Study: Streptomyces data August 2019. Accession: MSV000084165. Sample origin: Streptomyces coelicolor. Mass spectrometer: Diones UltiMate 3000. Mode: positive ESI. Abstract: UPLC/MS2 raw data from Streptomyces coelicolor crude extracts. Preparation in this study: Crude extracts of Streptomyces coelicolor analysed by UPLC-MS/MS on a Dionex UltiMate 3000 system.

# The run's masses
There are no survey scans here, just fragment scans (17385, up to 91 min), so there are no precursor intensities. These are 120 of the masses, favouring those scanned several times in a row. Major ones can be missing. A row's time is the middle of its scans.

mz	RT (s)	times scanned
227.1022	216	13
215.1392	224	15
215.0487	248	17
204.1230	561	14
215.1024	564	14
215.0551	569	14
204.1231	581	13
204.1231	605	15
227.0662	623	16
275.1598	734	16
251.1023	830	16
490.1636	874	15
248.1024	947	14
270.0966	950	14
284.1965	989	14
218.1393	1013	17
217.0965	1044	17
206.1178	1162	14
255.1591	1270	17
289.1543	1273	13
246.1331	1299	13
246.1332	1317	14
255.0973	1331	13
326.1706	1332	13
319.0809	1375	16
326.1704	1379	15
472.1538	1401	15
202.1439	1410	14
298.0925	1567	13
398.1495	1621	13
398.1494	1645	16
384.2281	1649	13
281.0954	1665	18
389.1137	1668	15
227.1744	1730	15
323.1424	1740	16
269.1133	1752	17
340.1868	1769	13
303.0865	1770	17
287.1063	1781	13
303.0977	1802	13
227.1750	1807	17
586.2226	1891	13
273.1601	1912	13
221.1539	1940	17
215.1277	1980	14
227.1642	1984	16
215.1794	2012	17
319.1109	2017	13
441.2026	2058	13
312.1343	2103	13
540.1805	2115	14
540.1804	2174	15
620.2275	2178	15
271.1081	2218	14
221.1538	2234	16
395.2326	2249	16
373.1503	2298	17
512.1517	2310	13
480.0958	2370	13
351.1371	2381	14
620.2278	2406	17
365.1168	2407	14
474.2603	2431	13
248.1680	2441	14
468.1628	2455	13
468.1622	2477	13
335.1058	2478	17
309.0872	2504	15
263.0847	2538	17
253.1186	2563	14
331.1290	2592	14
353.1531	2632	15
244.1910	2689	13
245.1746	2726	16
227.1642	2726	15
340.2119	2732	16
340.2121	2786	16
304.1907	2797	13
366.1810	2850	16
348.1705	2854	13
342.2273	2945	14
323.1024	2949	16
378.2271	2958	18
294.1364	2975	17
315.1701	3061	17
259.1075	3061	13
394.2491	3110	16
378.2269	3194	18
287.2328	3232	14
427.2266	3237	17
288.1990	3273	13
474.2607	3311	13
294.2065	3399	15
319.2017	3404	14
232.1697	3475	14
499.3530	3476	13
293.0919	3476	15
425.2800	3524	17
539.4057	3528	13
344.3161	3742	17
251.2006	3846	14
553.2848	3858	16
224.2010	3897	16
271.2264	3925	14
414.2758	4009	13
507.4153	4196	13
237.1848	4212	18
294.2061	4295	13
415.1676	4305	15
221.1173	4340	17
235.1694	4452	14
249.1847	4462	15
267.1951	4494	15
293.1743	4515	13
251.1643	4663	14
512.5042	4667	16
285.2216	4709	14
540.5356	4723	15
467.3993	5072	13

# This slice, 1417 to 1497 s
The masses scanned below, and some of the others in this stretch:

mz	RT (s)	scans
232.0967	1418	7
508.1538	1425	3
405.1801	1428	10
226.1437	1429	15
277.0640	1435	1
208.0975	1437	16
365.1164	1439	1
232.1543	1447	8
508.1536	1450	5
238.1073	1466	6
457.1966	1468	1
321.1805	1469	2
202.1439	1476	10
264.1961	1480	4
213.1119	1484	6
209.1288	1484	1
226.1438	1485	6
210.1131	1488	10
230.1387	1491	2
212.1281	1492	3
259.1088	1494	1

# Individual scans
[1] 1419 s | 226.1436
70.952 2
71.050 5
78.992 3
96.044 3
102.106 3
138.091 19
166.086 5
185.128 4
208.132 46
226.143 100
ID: Likely formula C12H19NO3 ([M+H]+, ion C12H20NO3+). Confidence 0.97.
Peaks: 226.143: C12H20NO3+ precursor; 208.132: C12H18NO2+; 166.086: C9H12NO2+; 138.091: C8H12NO+; 96.044: C5H6NO+; 71.050: C4H7O+

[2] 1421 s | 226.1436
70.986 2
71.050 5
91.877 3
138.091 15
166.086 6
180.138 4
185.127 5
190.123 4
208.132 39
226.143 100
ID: Likely formula C12H19NO3 ([M+H]+, ion C12H20NO3+). Confidence 0.97.
Peaks: 226.143: C12H20NO3+ precursor; 208.132: C12H18NO2+; 190.123: C12H16NO+; 180.138: C11H18NO+; 166.086: C9H12NO2+; 138.091: C8H12NO+; 71.050: C4H7O+

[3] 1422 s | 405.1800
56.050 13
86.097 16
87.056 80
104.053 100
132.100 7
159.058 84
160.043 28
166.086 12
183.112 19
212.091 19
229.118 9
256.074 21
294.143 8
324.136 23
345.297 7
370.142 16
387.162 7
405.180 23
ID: Likely formula C16H28N4O6S ([M+H]+, ion C16H29N4O6S+). Confidence 1.00. Likely class: Polypeptides.
Peaks: 405.180: C16H29N4O6S+ precursor; 370.142: C16H24N3O5S+; 324.136: C15H22N3O3S+; 294.143: C14H20N3O4+; 256.074: C10H14N3O3S+; 229.118: C10H17N2O4+; 212.091: C10H14NO4+; 183.112: C9H15N2O2+; 166.086: C9H12NO2+; 160.043: C6H10NO2S+; 159.058: C6H11N2OS+; 104.053: C4H10NS+; 87.056: C3H7N2O+; 86.097: C5H12N+; 56.050: C3H6N+
Candidates for C16H28N4O6S [M+H]+, with the chance of each: 9% CSCCC(NC=O)C(=O)NC(CC(N)=O)C(=O)NC(CC(C)C)C(=O)O (in silico); 3% CCC(C)C(NC(=O)C(CC(N)=O)NC(=O)C(CCSC)NC=O)C(=O)O (in silico); 88% none of these

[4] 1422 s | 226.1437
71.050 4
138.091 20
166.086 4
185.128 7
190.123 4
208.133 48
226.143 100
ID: Likely formula C12H19NO3 ([M+H]+, ion C12H20NO3+). Confidence 0.98.
Peaks: 226.143: C12H20NO3+ precursor; 208.133: C12H18NO2+; 190.123: C12H16NO+; 166.086: C9H12NO2+; 138.091: C8H12NO+; 71.050: C4H7O+

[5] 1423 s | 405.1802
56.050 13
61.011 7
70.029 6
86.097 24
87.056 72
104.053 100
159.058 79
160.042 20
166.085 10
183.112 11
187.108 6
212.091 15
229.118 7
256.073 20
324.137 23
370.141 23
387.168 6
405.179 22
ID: Likely formula C16H28N4O6S ([M+H]+, ion C16H29N4O6S+). Confidence 1.00. Likely class: Polypeptides.
Peaks: 405.179: C16H29N4O6S+ precursor; 387.168: C16H27N4O5S+; 370.141: C16H24N3O5S+; 324.137: C15H22N3O3S+; 256.073: C10H14N3O3S+; 229.118: C10H17N2O4+; 212.091: C10H14NO4+; 187.108: C8H15N2O3+; 183.112: C9H15N2O2+; 166.085: C9H12NO2+; 160.042: C6H10NO2S+; 159.058: C6H11N2OS+; 104.053: C4H10NS+; 87.056: C3H7N2O+; 86.097: C5H12N+; 70.029: C3H4NO+; 61.011: C2H5S+; 56.050: C3H6N+
Candidates for C16H28N4O6S [M+H]+, with the chance of each: 9% CSCCC(NC=O)C(=O)NC(CC(N)=O)C(=O)NC(CC(C)C)C(=O)O (in silico); 3% CCC(C)C(NC(=O)C(CC(N)=O)NC(=O)C(CCSC)NC=O)C(=O)O (in silico); 88% none of these

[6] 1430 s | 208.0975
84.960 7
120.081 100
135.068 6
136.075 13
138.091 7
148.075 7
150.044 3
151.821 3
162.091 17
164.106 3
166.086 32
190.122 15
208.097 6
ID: Likely N-acetylphenylalanine, CC(=O)NC(Cc1ccccc1)C(=O)O or a close isomer (C11H13NO3, [M+H]+). Confidence 0.74. Likely class: Carboxylic acids and derivatives.
Peaks: 208.097: C11H14NO3+ precursor; 166.086: C9H12NO2+; 162.091: C10H12NO+; 148.075: C9H10NO+; 138.091: C8H12NO+; 136.075: C8H10NO+; 120.081: C8H10N+
Candidates for C11H13NO3 [M+H]+, with the chance of each: 45% N-acetylphenylalanine, CC(=O)NC(Cc1ccccc1)C(=O)O; 55% none of these

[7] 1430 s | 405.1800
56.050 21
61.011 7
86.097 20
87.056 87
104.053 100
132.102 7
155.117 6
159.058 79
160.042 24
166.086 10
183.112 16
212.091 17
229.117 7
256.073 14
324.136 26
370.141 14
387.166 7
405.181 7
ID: Likely formula C16H28N4O6S ([M+H]+, ion C16H29N4O6S+). Confidence 1.00. Likely class: Polypeptides.
Peaks: 405.181: C16H29N4O6S+ precursor; 387.166: C16H27N4O5S+; 370.141: C16H24N3O5S+; 324.136: C15H22N3O3S+; 256.073: C10H14N3O3S+; 229.117: C10H17N2O4+; 212.091: C10H14NO4+; 183.112: C9H15N2O2+; 166.086: C9H12NO2+; 160.042: C6H10NO2S+; 159.058: C6H11N2OS+; 155.117: C8H15N2O+; 132.102: C6H14NO2+; 104.053: C4H10NS+; 87.056: C3H7N2O+; 86.097: C5H12N+; 61.011: C2H5S+; 56.050: C3H6N+
Candidates for C16H28N4O6S [M+H]+, with the chance of each: 9% CSCCC(NC=O)C(=O)NC(CC(N)=O)C(=O)NC(CC(C)C)C(=O)O (in silico); 3% CCC(C)C(NC(=O)C(CC(N)=O)NC(=O)C(CCSC)NC=O)C(=O)O (in silico); 88% none of these

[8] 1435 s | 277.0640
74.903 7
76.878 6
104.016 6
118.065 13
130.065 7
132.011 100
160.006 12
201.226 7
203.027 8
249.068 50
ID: Likely formula C13H12N2O3S ([M+H]+, ion C13H13N2O3S+). Confidence 0.85.
Peaks: 249.068: C12H13N2O2S+; 203.027: C10H7N2OS+; 160.006: C5H6NO3S+; 132.011: C4H6NO2S+; 130.065: C9H8N+; 118.065: C8H8N+; 104.016: C3H6NOS+
Candidates for C13H12N2O3S [M+H]+, with the chance of each: 9% O=C(O)C1CSC(c2c[nH]c3ccccc23)C(=O)N1 (in silico); 4% O=C(O)C1CSC(=O)C(c2c[nH]c3ccccc23)N1 (in silico); 87% none of these

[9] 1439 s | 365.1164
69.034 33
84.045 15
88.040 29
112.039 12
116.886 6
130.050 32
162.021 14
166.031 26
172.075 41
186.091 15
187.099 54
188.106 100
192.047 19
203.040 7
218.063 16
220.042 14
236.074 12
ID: Tentative composition C17H21N2O5S+. Confidence 0.53.
Peaks: 236.074: C12H14NO2S+; 220.042: C11H10NO2S+; 218.063: C12H12NOS+; 192.047: C10H10NOS+; 188.106: C12H14NO+; 186.091: C12H12NO+; 172.075: C11H10NO+; 166.031: C8H8NOS+; 162.021: C5H8NO3S+; 130.050: C5H8NO3+; 112.039: C5H6NO2+; 88.040: C3H6NO2+; 84.045: C4H6NO+; 69.034: C4H5O+

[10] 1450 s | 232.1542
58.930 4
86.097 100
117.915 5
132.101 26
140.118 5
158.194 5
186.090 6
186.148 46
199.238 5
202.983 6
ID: The ion is C11H22NO4+. Confidence 1.00. Likely class: Carboxylic acids and derivatives.
Peaks: 186.148: C10H20NO2+; 132.101: C6H14NO2+; 86.097: C5H12N+

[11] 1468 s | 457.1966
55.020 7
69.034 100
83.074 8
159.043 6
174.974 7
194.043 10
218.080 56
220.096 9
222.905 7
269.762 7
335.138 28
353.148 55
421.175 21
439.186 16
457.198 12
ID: Tentative composition C24H29N2O7+. Confidence 0.76.
Peaks: 457.198: C24H29N2O7+ precursor; 439.186: C24H27N2O6+; 421.175: C24H25N2O5+; 353.148: C20H21N2O4+; 335.138: C20H19N2O3+; 220.096: C12H14NO3+; 218.080: C12H12NO3+; 194.043: C9H8NO4+; 159.043: C10H7O2+; 69.034: C4H5O+

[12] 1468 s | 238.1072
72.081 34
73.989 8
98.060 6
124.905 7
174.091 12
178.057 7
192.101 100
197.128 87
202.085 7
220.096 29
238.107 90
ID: Likely formula C12H15NO4 ([M+H]+, ion C12H16NO4+). Confidence 0.75.
Peaks: 238.107: C12H16NO4+ precursor; 220.096: C12H14NO3+; 202.085: C12H12NO2+; 192.101: C11H14NO2+; 174.091: C11H12NO+; 98.060: C5H8NO+; 72.081: C4H10N+

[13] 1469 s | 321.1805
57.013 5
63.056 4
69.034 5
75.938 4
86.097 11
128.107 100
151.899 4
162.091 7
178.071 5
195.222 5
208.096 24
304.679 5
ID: Likely formula C17H24N2O4 ([M+H]+, ion C17H25N2O4+). Confidence 0.91. Likely class: Carboxylic acids and derivatives.
Peaks: 208.096: C11H14NO3+; 162.091: C10H12NO+; 128.107: C7H14NO+; 86.097: C5H12N+; 69.034: C4H5O+
Candidates for C17H24N2O4 [M+H]+, with the chance of each: 14% CC(=O)NC(CC(C)C)C(=O)NC(Cc1ccccc1)C(=O)O; 86% none of these

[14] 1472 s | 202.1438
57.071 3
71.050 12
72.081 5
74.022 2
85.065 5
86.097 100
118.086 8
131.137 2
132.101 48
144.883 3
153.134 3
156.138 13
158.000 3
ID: Likely formula C10H19NO3 ([M+H]+, ion C10H20NO3+). Confidence 0.98. Likely class: Carboxylic acids and derivatives.
Peaks: 156.138: C9H18NO+; 132.101: C6H14NO2+; 118.086: C5H12NO2+; 86.097: C5H12N+; 85.065: C5H9O+; 72.081: C4H10N+; 71.050: C4H7O+

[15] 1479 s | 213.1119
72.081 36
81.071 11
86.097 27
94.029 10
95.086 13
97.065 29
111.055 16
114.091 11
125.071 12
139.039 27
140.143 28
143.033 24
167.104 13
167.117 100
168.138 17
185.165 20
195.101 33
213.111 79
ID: Losses from the precursor: H2O to 195.101, C5H8O4 to 81.071. Small ions: 95.086 C7H11+, 81.071 C6H9+, 72.081 C4H10N+. Formula: undetermined. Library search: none.

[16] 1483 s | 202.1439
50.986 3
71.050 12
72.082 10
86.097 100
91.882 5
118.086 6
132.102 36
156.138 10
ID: Likely formula C10H19NO3 ([M+H]+, ion C10H20NO3+). Confidence 0.99. Likely class: Carboxylic acids and derivatives.
Peaks: 156.138: C9H18NO+; 132.102: C6H14NO2+; 118.086: C5H12NO2+; 86.097: C5H12N+; 72.082: C4H10N+; 71.050: C4H7O+

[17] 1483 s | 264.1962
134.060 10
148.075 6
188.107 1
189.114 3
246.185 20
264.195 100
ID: Likely formula C16H25NO2 ([M+H]+, ion C16H26NO2+). Confidence 0.96.
Peaks: 264.195: C16H26NO2+ precursor; 246.185: C16H24NO+; 148.075: C9H10NO+; 134.060: C8H8NO+

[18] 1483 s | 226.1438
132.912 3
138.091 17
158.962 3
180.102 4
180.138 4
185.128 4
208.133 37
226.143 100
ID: Likely formula C12H19NO3 ([M+H]+, ion C12H20NO3+). Confidence 0.94.
Peaks: 226.143: C12H20NO3+ precursor; 208.133: C12H18NO2+; 180.138: C11H18NO+; 180.102: C10H14NO2+; 138.091: C8H12NO+

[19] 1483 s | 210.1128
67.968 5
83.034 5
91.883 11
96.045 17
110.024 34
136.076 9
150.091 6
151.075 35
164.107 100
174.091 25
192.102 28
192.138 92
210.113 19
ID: Likely formula C11H15NO3 ([M+H]+, ion C11H16NO3+). Confidence 0.84.
Peaks: 210.113: C11H16NO3+ precursor; 192.102: C11H14NO2+; 174.091: C11H12NO+; 164.107: C10H14NO+; 151.075: C9H11O2+; 150.091: C9H12NO+; 136.076: C8H10NO+; 110.024: C5H4NO2+; 96.045: C5H6NO+

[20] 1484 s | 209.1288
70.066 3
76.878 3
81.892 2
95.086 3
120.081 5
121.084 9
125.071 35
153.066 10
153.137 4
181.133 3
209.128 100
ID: The ion is C11H17N2O2+. Confidence 0.92. Likely class: Carboxylic acids and derivatives.
Peaks: 209.128: C11H17N2O2+ precursor; 181.133: C10H17N2O+; 153.137: C9H17N2+; 153.066: C7H9N2O2+; 125.071: C6H9N2O+; 120.081: C8H10N+; 95.086: C7H11+; 70.066: C4H8N+

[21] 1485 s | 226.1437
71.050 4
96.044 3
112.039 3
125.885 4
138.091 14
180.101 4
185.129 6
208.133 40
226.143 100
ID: Likely formula C12H19NO3 ([M+H]+, ion C12H20NO3+). Confidence 0.95.
Peaks: 226.143: C12H20NO3+ precursor; 208.133: C12H18NO2+; 180.101: C10H14NO2+; 138.091: C8H12NO+; 112.039: C5H6NO2+; 96.044: C5H6NO+; 71.050: C4H7O+

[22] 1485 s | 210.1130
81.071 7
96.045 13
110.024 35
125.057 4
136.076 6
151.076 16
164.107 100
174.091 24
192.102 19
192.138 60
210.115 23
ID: Likely formula C11H15NO3 ([M+H]+, ion C11H16NO3+). Confidence 0.91.
Peaks: 192.102: C11H14NO2+; 174.091: C11H12NO+; 164.107: C10H14NO+; 151.076: C9H11O2+; 136.076: C8H10NO+; 110.024: C5H4NO2+; 96.045: C5H6NO+; 81.071: C6H9+

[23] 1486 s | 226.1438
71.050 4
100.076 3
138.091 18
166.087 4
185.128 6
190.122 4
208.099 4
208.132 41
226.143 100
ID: Likely formula C12H19NO3 ([M+H]+, ion C12H20NO3+). Confidence 0.98.
Peaks: 226.143: C12H20NO3+ precursor; 208.132: C12H18NO2+; 190.122: C12H16NO+; 166.087: C9H12NO2+; 138.091: C8H12NO+; 100.076: C5H10NO+; 71.050: C4H7O+

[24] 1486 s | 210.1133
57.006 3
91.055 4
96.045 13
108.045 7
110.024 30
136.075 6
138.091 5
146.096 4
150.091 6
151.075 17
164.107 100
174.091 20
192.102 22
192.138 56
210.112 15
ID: Likely formula C11H15NO3 ([M+H]+, ion C11H16NO3+). Confidence 0.92. Likely class: Organooxygen compounds.
Peaks: 210.112: C11H16NO3+ precursor; 192.102: C11H14NO2+; 174.091: C11H12NO+; 164.107: C10H14NO+; 151.075: C9H11O2+; 150.091: C9H12NO+; 138.091: C8H12NO+; 136.075: C8H10NO+; 110.024: C5H4NO2+; 108.045: C6H6NO+; 96.045: C5H6NO+
Candidates for C11H15NO3 [M+H]+, with the chance of each: 13% p-Lactophenetide, CCOc1ccc(NC(=O)C(C)O)cc1; 3% 3-[cyclohexyl(hydroxy)methylidene]pyrrolidine-2,4-dione, O=C1CNC(=O)C1=C(O)C1CCCCC1; 84% none of these

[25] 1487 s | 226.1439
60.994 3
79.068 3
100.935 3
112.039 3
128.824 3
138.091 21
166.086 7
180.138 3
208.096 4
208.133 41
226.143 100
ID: Likely formula C12H19NO3 ([M+H]+, ion C12H20NO3+). Confidence 0.94.
Peaks: 226.143: C12H20NO3+ precursor; 208.133: C12H18NO2+; 180.138: C11H18NO+; 166.086: C9H12NO2+; 138.091: C8H12NO+; 112.039: C5H6NO2+

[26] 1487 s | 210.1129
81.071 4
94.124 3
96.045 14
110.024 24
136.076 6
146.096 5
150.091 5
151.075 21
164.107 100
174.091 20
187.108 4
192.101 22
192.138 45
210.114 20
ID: Likely formula C11H15NO3 ([M+H]+, ion C11H16NO3+). Confidence 0.92.
Peaks: 210.114: C11H16NO3+ precursor; 192.101: C11H14NO2+; 174.091: C11H12NO+; 164.107: C10H14NO+; 151.075: C9H11O2+; 150.091: C9H12NO+; 146.096: C10H12N+; 136.076: C8H10NO+; 110.024: C5H4NO2+; 96.045: C5H6NO+

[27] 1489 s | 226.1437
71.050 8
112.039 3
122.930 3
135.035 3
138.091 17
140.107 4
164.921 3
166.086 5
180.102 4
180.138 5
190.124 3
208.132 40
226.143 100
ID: Likely formula C12H19NO3 ([M+H]+, ion C12H20NO3+). Confidence 0.94.
Peaks: 226.143: C12H20NO3+ precursor; 208.132: C12H18NO2+; 190.124: C12H16NO+; 180.138: C11H18NO+; 180.102: C10H14NO2+; 166.086: C9H12NO2+; 140.107: C8H14NO+; 138.091: C8H12NO+; 112.039: C5H6NO2+; 71.050: C4H7O+

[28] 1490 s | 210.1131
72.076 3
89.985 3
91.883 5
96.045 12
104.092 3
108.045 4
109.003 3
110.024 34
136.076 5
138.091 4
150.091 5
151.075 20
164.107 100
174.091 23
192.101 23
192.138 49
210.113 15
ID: Likely formula C11H15NO3 ([M+H]+, ion C11H16NO3+). Confidence 0.91. Likely class: Organooxygen compounds.
Peaks: 210.113: C11H16NO3+ precursor; 192.101: C11H14NO2+; 174.091: C11H12NO+; 164.107: C10H14NO+; 151.075: C9H11O2+; 150.091: C9H12NO+; 136.076: C8H10NO+; 110.024: C5H4NO2+; 108.045: C6H6NO+; 96.045: C5H6NO+
Candidates for C11H15NO3 [M+H]+, with the chance of each: 41% p-Lactophenetide, CCOc1ccc(NC(=O)C(C)O)cc1; 59% none of these

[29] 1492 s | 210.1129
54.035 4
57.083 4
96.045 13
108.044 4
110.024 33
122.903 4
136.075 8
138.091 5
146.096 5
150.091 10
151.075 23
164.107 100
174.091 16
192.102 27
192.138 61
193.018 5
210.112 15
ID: Likely formula C11H15NO3 ([M+H]+, ion C11H16NO3+). Confidence 0.96. Likely class: Organooxygen compounds.
Peaks: 210.112: C11H16NO3+ precursor; 192.102: C11H14NO2+; 174.091: C11H12NO+; 164.107: C10H14NO+; 151.075: C9H11O2+; 150.091: C9H12NO+; 146.096: C10H12N+; 138.091: C8H12NO+; 136.075: C8H10NO+; 110.024: C5H4NO2+; 108.044: C6H6NO+; 96.045: C5H6NO+
Candidates for C11H15NO3 [M+H]+, with the chance of each: 41% p-Lactophenetide, CCOc1ccc(NC(=O)C(C)O)cc1; 59% none of these

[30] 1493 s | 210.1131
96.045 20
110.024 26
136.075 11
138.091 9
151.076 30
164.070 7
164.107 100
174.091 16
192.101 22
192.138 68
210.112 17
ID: Tentatively p-Lactophenetide, CCOc1ccc(NC(=O)C(C)O)cc1 (C11H15NO3, [M+H]+). Confidence 0.65.
Peaks: 210.112: C11H16NO3+ precursor; 192.101: C11H14NO2+; 174.091: C11H12NO+; 164.107: C10H14NO+; 164.070: C9H10NO2+; 151.076: C9H11O2+; 138.091: C8H12NO+; 136.075: C8H10NO+; 110.024: C5H4NO2+; 96.045: C5H6NO+
Candidates for C11H15NO3 [M+H]+, with the chance of each: 65% p-Lactophenetide, CCOc1ccc(NC(=O)C(C)O)cc1; 35% none of these

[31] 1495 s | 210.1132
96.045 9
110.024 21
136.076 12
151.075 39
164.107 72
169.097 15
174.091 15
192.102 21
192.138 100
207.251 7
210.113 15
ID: Likely formula C11H15NO3 ([M+H]+, ion C11H16NO3+). Confidence 0.77.
Peaks: 210.113: C11H16NO3+ precursor; 192.102: C11H14NO2+; 174.091: C11H12NO+; 164.107: C10H14NO+; 151.075: C9H11O2+; 136.076: C8H10NO+; 110.024: C5H4NO2+; 96.045: C5H6NO+

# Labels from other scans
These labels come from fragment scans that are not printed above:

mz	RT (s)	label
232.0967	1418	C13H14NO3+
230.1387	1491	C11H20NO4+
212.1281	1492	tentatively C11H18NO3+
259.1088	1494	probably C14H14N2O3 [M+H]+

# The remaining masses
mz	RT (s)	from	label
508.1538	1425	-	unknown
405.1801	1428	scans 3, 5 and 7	probably C16H28N4O6S [M+H]+
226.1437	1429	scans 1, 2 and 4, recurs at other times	probably C12H19NO3 [M+H]+ (perhaps background, or a peak's tail)
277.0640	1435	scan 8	probably C13H12N2O3S [M+H]+
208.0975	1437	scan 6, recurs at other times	likely N-acetylphenylalanine or an isomer, C11H13NO3 [M+H]+ (perhaps background, or a peak's tail)
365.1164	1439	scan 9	tentatively C17H21N2O5S+
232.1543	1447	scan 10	C11H22NO4+
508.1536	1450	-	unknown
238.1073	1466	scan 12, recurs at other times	probably C12H15NO4 [M+H]+ (perhaps background, or a peak's tail)
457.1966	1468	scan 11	tentatively C24H29N2O7+
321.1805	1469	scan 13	probably C17H24N2O4 [M+H]+
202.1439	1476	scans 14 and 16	probably C10H19NO3 [M+H]+
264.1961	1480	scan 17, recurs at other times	probably C16H25NO2 [M+H]+ (perhaps background, or a peak's tail)
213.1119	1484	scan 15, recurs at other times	unknown (perhaps background, or a peak's tail)
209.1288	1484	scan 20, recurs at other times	C11H17N2O2+ (perhaps background, or a peak's tail)
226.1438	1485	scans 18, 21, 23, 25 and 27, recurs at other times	probably C12H19NO3 [M+H]+ (perhaps background, or a peak's tail)
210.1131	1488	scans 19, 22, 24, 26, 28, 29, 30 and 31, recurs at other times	tentatively p-Lactophenetide, C11H15NO3 [M+H]+ (perhaps background, or a peak's tail)